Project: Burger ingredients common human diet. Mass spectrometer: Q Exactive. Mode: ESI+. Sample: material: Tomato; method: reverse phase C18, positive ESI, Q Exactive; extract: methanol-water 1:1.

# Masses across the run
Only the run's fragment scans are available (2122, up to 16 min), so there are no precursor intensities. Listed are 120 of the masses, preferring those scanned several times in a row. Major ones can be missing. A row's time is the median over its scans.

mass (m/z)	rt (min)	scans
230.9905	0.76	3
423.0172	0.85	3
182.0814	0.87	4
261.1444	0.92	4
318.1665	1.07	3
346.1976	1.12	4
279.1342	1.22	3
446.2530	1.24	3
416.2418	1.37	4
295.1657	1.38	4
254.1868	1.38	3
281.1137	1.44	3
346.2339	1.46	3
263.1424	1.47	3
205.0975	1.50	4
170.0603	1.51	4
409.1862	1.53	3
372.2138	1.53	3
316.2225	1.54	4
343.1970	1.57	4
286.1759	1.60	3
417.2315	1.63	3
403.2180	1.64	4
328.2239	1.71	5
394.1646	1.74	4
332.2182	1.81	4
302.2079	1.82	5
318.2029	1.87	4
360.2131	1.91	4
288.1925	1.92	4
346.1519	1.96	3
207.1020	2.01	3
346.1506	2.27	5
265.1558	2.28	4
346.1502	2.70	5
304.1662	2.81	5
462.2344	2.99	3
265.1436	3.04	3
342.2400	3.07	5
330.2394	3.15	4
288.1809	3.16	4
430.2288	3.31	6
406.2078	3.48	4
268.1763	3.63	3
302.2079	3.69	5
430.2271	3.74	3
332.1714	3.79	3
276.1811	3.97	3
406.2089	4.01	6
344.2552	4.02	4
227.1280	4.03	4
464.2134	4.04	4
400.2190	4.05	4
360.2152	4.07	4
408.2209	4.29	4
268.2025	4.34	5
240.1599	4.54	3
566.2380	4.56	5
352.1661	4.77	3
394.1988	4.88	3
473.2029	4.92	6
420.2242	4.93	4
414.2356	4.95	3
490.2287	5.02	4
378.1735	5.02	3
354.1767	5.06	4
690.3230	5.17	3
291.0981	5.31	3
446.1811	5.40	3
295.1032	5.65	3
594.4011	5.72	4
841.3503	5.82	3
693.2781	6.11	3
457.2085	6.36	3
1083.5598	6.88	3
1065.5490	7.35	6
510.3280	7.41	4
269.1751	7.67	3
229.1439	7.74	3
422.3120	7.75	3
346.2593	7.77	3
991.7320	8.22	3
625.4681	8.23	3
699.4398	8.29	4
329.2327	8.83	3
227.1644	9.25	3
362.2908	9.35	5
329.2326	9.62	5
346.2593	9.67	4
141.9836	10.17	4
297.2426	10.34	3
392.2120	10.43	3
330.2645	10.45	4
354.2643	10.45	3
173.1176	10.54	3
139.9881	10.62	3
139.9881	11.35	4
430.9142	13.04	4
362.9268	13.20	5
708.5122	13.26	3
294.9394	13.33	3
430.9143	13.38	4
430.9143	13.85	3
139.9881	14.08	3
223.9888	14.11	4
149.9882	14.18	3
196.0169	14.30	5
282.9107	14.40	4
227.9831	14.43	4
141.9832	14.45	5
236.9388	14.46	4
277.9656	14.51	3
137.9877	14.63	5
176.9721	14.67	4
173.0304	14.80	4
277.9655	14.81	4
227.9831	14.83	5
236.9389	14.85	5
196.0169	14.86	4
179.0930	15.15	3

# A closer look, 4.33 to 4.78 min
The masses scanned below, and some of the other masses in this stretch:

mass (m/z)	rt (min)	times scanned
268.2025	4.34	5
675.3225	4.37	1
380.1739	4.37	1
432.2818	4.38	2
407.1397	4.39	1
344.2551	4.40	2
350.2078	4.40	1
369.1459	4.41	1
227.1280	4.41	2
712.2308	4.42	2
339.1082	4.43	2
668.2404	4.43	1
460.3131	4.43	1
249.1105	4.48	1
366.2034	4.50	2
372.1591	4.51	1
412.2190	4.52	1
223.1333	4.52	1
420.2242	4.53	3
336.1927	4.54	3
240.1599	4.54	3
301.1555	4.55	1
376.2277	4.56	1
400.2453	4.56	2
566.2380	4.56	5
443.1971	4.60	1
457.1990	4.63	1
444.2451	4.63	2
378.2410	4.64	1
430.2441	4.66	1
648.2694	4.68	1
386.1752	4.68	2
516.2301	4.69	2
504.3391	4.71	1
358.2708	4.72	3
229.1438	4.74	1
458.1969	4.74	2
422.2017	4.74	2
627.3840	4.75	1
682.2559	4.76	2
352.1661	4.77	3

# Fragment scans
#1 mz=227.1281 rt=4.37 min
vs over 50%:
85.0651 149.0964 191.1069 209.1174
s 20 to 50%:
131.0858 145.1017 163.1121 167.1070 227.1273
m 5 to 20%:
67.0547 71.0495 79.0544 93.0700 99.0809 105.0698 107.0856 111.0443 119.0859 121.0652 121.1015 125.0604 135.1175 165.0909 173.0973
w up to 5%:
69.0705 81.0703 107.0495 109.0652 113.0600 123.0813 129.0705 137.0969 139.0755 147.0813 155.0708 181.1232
Peaks explained: 209.1174 C12H17O3+, 191.1069 C12H15O2+, 149.0964 C10H13O+, 85.0651 C5H9O+. Formula C12H18O4, ion [M+H]+. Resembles 12-hydroxyjasmonic acid (C1CC(=O)C(CC=CCCO)C1CC(=O)O) but not peak for peak; possibly an isomer. Class: Lipids and lipid-like molecules / Fatty Acyls.

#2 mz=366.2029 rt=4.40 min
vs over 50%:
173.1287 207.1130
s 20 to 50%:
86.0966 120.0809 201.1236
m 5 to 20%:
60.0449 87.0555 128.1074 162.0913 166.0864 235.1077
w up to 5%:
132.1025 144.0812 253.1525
Fragment formulas: 207.1130 C11H15N2O2+, 173.1287 C8H17N2O2+. [M+H]+ of C18H27N3O5; a weak lead is Ser-Leu-Phe, CC(C)CC(NC(=O)C(N)CO)C(=O)NC(Cc1ccccc1)C(=O)O or something close to it. Class: Polypeptides.
Candidates for C18H27N3O5 [M+H]+, with the chance of each: 26% Ser-Leu-Phe, CC(C)CC(NC(=O)C(N)CO)C(=O)NC(Cc1ccccc1)C(=O)O; 7% Ser-Ile-Phe, CCC(C)C(NC(=O)C(N)CO)C(=O)NC(Cc1ccccc1)C(=O)O; 67% none of these

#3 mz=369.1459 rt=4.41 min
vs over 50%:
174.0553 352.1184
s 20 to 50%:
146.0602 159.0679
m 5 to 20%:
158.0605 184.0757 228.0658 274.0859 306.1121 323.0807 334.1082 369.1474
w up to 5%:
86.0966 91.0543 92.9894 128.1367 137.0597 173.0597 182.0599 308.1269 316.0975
Peaks explained: 352.1184 C20H18NO5+, 306.1121 C19H16NO3+, 174.0553 C10H8NO2+, 146.0602 C9H8NO+. The ion is C20H21N2O5+.

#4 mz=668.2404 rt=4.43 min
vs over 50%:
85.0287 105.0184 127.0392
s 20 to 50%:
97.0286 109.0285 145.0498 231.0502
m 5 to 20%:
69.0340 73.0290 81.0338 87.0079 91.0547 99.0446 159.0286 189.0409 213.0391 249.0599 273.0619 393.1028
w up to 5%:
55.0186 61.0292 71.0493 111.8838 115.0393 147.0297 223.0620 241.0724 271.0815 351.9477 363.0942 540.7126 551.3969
C27H42NO18+; most likely C27H38O18 as [M+NH4]+. No structure assigned.

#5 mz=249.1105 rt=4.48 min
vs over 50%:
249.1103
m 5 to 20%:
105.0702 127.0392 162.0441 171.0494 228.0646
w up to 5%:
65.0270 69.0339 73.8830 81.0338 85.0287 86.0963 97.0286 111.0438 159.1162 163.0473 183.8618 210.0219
Appears at about the same time as scan 1, and together they fit one molecule, C12H18O4, as [M+H]+ there and [M+Na]+ here. Without that clue: Fragments with one fitting formula: 127.0392 C6H7O3+, 105.0702 C8H9+, 97.0286 C5H5O2+, 85.0287 C4H5O2+, 69.0339 C4H5O+. No formula scored well. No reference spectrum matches.

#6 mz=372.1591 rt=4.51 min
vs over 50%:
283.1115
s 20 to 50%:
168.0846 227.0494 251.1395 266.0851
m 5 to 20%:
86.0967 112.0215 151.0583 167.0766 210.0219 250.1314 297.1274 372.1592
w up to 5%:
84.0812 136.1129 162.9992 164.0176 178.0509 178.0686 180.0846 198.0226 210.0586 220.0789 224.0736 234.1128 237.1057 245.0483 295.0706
Candidate ion formulas, none certain: C16H26N3O5S+, score 0.56. The first would be C16H25N3O5S as [M+H]+. Assuming C16H26N3O5S+: fragment formulas: 283.1115 C13H19N2O3S+, 266.0851 C13H16NO3S+, 251.1395 C13H19N2O3+. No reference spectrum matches.

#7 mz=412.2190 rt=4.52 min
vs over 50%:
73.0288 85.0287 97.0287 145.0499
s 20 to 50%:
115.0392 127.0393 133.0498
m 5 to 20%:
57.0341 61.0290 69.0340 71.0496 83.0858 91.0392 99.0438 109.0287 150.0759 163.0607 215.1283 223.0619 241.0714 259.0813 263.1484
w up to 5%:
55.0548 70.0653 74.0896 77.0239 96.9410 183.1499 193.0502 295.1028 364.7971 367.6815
Fragment formulas: 145.0499 C6H9O4+, 133.0498 C5H9O4+, 127.0393 C6H7O3+, 97.0287 C5H5O2+, 85.0287 C4H5O2+, 73.0288 C3H5O2+. Putatively 3-Hexenylvicianoside (C17H30O10, [M+NH4]+): CCC=CCCOC1OC(COC2OCC(O)C(O)C2O)C(O)C(O)C1O No standard was run, so an isomer is possible. (Fatty Acyls)

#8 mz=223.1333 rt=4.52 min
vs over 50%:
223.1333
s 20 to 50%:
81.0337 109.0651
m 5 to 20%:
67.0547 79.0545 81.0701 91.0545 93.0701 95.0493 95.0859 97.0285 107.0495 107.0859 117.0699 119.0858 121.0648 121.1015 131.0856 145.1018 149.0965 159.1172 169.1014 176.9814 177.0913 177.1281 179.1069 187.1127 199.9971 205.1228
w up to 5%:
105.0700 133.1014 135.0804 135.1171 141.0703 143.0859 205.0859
Peaks explained: 159.1172 C12H15+, 117.0699 C9H9+, 109.0651 C7H9O+, 81.0337 C5H5O+. The ion is C13H19O3+.

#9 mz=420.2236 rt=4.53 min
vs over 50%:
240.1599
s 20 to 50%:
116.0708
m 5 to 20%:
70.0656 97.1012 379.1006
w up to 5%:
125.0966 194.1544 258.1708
Assigned product ions: 258.1708 C13H24NO4+, 240.1599 C13H22NO3+, 125.0966 C8H13O+, 116.0708 C5H10NO2+, 97.1012 C7H13+, 70.0656 C4H8N+. The ion is C19H34NO9+. Class: Fatty Acyls.

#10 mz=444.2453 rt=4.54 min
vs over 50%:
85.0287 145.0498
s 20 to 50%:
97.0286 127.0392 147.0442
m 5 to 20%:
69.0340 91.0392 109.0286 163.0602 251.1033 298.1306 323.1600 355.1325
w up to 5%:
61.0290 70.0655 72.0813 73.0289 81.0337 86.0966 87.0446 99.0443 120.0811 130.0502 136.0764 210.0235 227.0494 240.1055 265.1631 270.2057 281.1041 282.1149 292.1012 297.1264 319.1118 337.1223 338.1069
Peaks explained: 163.0602 C6H11O5+, 147.0442 C9H7O2+, 145.0498 C6H9O4+, 127.0392 C6H7O3+, 97.0286 C5H5O2+, 85.0287 C4H5O2+. C18H38NO11+; most likely C18H34O11 as [M+NH4]+. No structure assigned. Class: Fatty Acyls.
Candidates for C18H34O11 [M+NH4]+, with the chance of each: 25% CCCCCCOC1OC(CO)C(OC2OC(CO)C(O)C(O)C2O)C(O)C1O; 4% CCCCCCOC1OC(COC2OC(CO)C(O)C(O)C2O)C(O)C(O)C1O; 71% none of these

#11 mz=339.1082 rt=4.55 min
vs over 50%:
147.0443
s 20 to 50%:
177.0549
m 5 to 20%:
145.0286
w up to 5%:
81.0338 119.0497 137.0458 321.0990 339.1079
Fragment formulas: 177.0549 C10H9O3+, 147.0443 C9H7O2+, 119.0497 C8H7O+. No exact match. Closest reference: 3-[4-[(2S,3R,4S,5S,6R)-3,4,5-trihydroxy-6-(hydroxymethyl)oxan-2-yl]oxyphenyl]prop-2-enoic acid, O=C(O)C=Cc1ccc(OC2OC(CO)C(O)C(O)C2O)cc1 ([M+H]+ 327.1074), shifted by +12.0000 (+C). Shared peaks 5, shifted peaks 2. So [M+H]+ of C16H18O8. Treat the relationship as a lead only.

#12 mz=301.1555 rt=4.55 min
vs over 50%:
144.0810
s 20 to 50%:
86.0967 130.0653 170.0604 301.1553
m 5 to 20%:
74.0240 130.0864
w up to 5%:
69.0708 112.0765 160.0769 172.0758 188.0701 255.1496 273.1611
Assigned ions: 170.0604 C11H8NO+, 144.0810 C10H10N+, 130.0864 C6H12NO2+, 130.0653 C9H8N+, 86.0967 C5H12N+, 74.0240 C2H4NO2+. The ion is C17H21N2O3+.

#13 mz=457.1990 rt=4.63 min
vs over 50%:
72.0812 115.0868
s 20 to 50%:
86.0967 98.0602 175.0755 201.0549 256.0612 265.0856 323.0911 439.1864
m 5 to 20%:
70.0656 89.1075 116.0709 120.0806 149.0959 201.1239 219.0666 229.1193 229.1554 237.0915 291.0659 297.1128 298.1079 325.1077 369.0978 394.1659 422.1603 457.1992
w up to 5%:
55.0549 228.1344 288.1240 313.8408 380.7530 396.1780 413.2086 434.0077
Fragments with one fitting formula: 115.0868 C5H11N2O+, 98.0602 C5H8NO+, 86.0967 C5H12N+, 72.0812 C4H10N+, 70.0656 C4H8N+. Possible markers: 86.0967 (leucine or isoleucine immonium). Candidate ion formulas, none certain: C24H29N2O7+, score 0.25. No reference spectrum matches.

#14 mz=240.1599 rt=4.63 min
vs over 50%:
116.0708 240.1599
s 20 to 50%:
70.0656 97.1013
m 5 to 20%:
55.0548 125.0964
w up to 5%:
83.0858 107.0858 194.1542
Assigned ions: 116.0708 C5H10NO2+, 97.1013 C7H13+, 70.0656 C4H8N+. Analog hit: 3-hydroxylauroyl proline | CCCCCCCCCC(O)CC(=O)N1CCCC1C(=O)O | [M+H-H2O]+ | delta -56.0626 | -C4H8. (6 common, 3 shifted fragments) Ion formula C13H22NO3+. The formula is firmer than the structure.

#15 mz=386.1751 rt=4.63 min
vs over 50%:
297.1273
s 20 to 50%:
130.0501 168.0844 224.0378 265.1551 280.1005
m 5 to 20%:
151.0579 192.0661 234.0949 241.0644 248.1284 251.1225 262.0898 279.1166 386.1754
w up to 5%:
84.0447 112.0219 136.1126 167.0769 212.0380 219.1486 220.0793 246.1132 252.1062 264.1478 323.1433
Assigned ions: 297.1273 C14H21N2O3S+, 280.1005 C14H18NO3S+, 265.1551 C14H21N2O3+. C17H28N3O5S+ fits the precursor's mass; [M+H]+ of C17H27N3O5S. Structure not assigned.

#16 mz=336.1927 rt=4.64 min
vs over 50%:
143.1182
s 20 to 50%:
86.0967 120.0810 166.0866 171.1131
Peaks explained: 143.1182 C7H15N2O+, 86.0967 C5H12N+. C17H26N3O4+; most likely C17H25N3O4 as [M+H]+. No structure assigned.
Candidates for C17H25N3O4 [M+H]+, with the chance of each: 20% Gly-Leu-Phe, CC(C)CC(NC(=O)CN)C(=O)NC(Cc1ccccc1)C(=O)O; 5% Leu-Gly-Phe, CC(C)CC(N)C(=O)NCC(=O)NC(Cc1ccccc1)C(=O)O; 4% Val-Ala-Phe, CC(NC(=O)C(N)C(C)C)C(=O)NC(Cc1ccccc1)C(=O)O; 71% none of these

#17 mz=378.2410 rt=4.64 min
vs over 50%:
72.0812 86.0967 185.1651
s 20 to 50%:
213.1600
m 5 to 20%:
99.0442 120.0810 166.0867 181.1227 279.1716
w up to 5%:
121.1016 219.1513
Peaks explained: 185.1651 C10H21N2O+, 86.0967 C5H12N+, 72.0812 C4H10N+. C20H32N3O4+; most likely C20H31N3O4 as [M+H]+. No structure assigned. Class: Polypeptides.
Candidates for C20H31N3O4 [M+H]+, with the chance of each: 44% Ile-Val-Phe, CCC(C)C(N)C(=O)NC(C(=O)NC(Cc1ccccc1)C(=O)O)C(C)C; 4% Leu-Val-Phe, CC(C)CC(N)C(=O)NC(C(=O)NC(Cc1ccccc1)C(=O)O)C(C)C; 3% Val-Ile-Phe, CCC(C)C(NC(=O)C(N)C(C)C)C(=O)NC(Cc1ccccc1)C(=O)O; 49% none of these

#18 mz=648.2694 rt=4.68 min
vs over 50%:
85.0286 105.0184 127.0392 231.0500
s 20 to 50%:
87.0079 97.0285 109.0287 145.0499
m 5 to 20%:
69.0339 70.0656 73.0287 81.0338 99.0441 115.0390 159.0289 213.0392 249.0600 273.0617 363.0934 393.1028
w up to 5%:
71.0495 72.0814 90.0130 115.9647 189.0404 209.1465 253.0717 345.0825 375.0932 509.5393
Fragments with one fitting formula: 145.0499 C6H9O4+, 127.0392 C6H7O3+, 105.0184 C3H5O4+, 97.0285 C5H5O2+, 85.0286 C4H5O2+. No formula scored well. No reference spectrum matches.

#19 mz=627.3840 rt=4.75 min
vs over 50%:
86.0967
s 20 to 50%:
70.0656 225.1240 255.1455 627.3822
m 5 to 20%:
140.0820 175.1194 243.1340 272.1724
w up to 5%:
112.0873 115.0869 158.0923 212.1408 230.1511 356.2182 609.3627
Assigned ions: 255.1455 C11H19N4O3+, 225.1240 C11H17N2O3+, 86.0967 C5H12N+, 70.0656 C4H8N+. Best ion formula, uncertain: C28H51N8O8+.

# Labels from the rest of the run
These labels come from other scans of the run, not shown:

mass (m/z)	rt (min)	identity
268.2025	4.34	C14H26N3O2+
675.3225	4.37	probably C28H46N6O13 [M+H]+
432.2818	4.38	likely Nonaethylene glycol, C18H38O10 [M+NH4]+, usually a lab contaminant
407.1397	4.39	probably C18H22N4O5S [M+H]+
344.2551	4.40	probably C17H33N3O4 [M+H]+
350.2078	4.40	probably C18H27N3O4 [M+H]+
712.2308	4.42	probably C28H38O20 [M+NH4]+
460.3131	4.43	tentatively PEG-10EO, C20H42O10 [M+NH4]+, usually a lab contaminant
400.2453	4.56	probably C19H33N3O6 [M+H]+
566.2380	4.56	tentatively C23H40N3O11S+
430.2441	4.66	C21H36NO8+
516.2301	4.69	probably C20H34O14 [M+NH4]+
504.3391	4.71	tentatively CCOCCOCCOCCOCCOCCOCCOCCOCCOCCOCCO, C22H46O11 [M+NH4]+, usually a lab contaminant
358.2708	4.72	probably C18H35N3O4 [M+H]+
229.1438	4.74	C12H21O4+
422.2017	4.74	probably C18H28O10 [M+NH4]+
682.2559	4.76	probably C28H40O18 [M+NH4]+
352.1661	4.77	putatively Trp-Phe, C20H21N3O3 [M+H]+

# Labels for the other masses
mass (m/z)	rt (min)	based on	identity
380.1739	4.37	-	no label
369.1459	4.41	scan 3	C20H21N2O5+
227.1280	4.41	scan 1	tentatively 12-hydroxyjasmonic acid or an isomer, C12H18O4 [M+H]+
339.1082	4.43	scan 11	probably C16H18O8 [M+H]+
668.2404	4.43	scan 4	probably C27H38O18 [M+NH4]+
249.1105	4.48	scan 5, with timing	probably [M+Na]+ of the molecule that gives 227.1280 (tentatively 12-hydroxyjasmonic acid or an isomer)
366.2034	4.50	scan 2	tentatively Ser-Leu-Phe or an isomer, C18H27N3O5 [M+H]+
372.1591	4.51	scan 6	no label
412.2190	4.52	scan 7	putatively 3-Hexenylvicianoside or an isomer, C17H30O10 [M+NH4]+
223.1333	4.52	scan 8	C13H19O3+
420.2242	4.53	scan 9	C19H34NO9+
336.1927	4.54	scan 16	probably C17H25N3O4 [M+H]+
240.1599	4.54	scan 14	C13H22NO3+
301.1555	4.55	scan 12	C17H21N2O3+
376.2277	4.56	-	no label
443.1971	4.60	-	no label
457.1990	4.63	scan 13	no label
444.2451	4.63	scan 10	probably C18H34O11 [M+NH4]+
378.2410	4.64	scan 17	probably C20H31N3O4 [M+H]+
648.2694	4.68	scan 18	no label
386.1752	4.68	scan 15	probably C17H27N3O5S [M+H]+
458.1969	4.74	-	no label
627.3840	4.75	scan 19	tentatively C28H51N8O8+

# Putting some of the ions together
- At 4.41 min, 2 masses probably come from one molecule, tentatively 12-hydroxyjasmonic acid or an isomer (C12H18O4): 227.1280 [M+H]+ and 249.1105 [M+Na]+.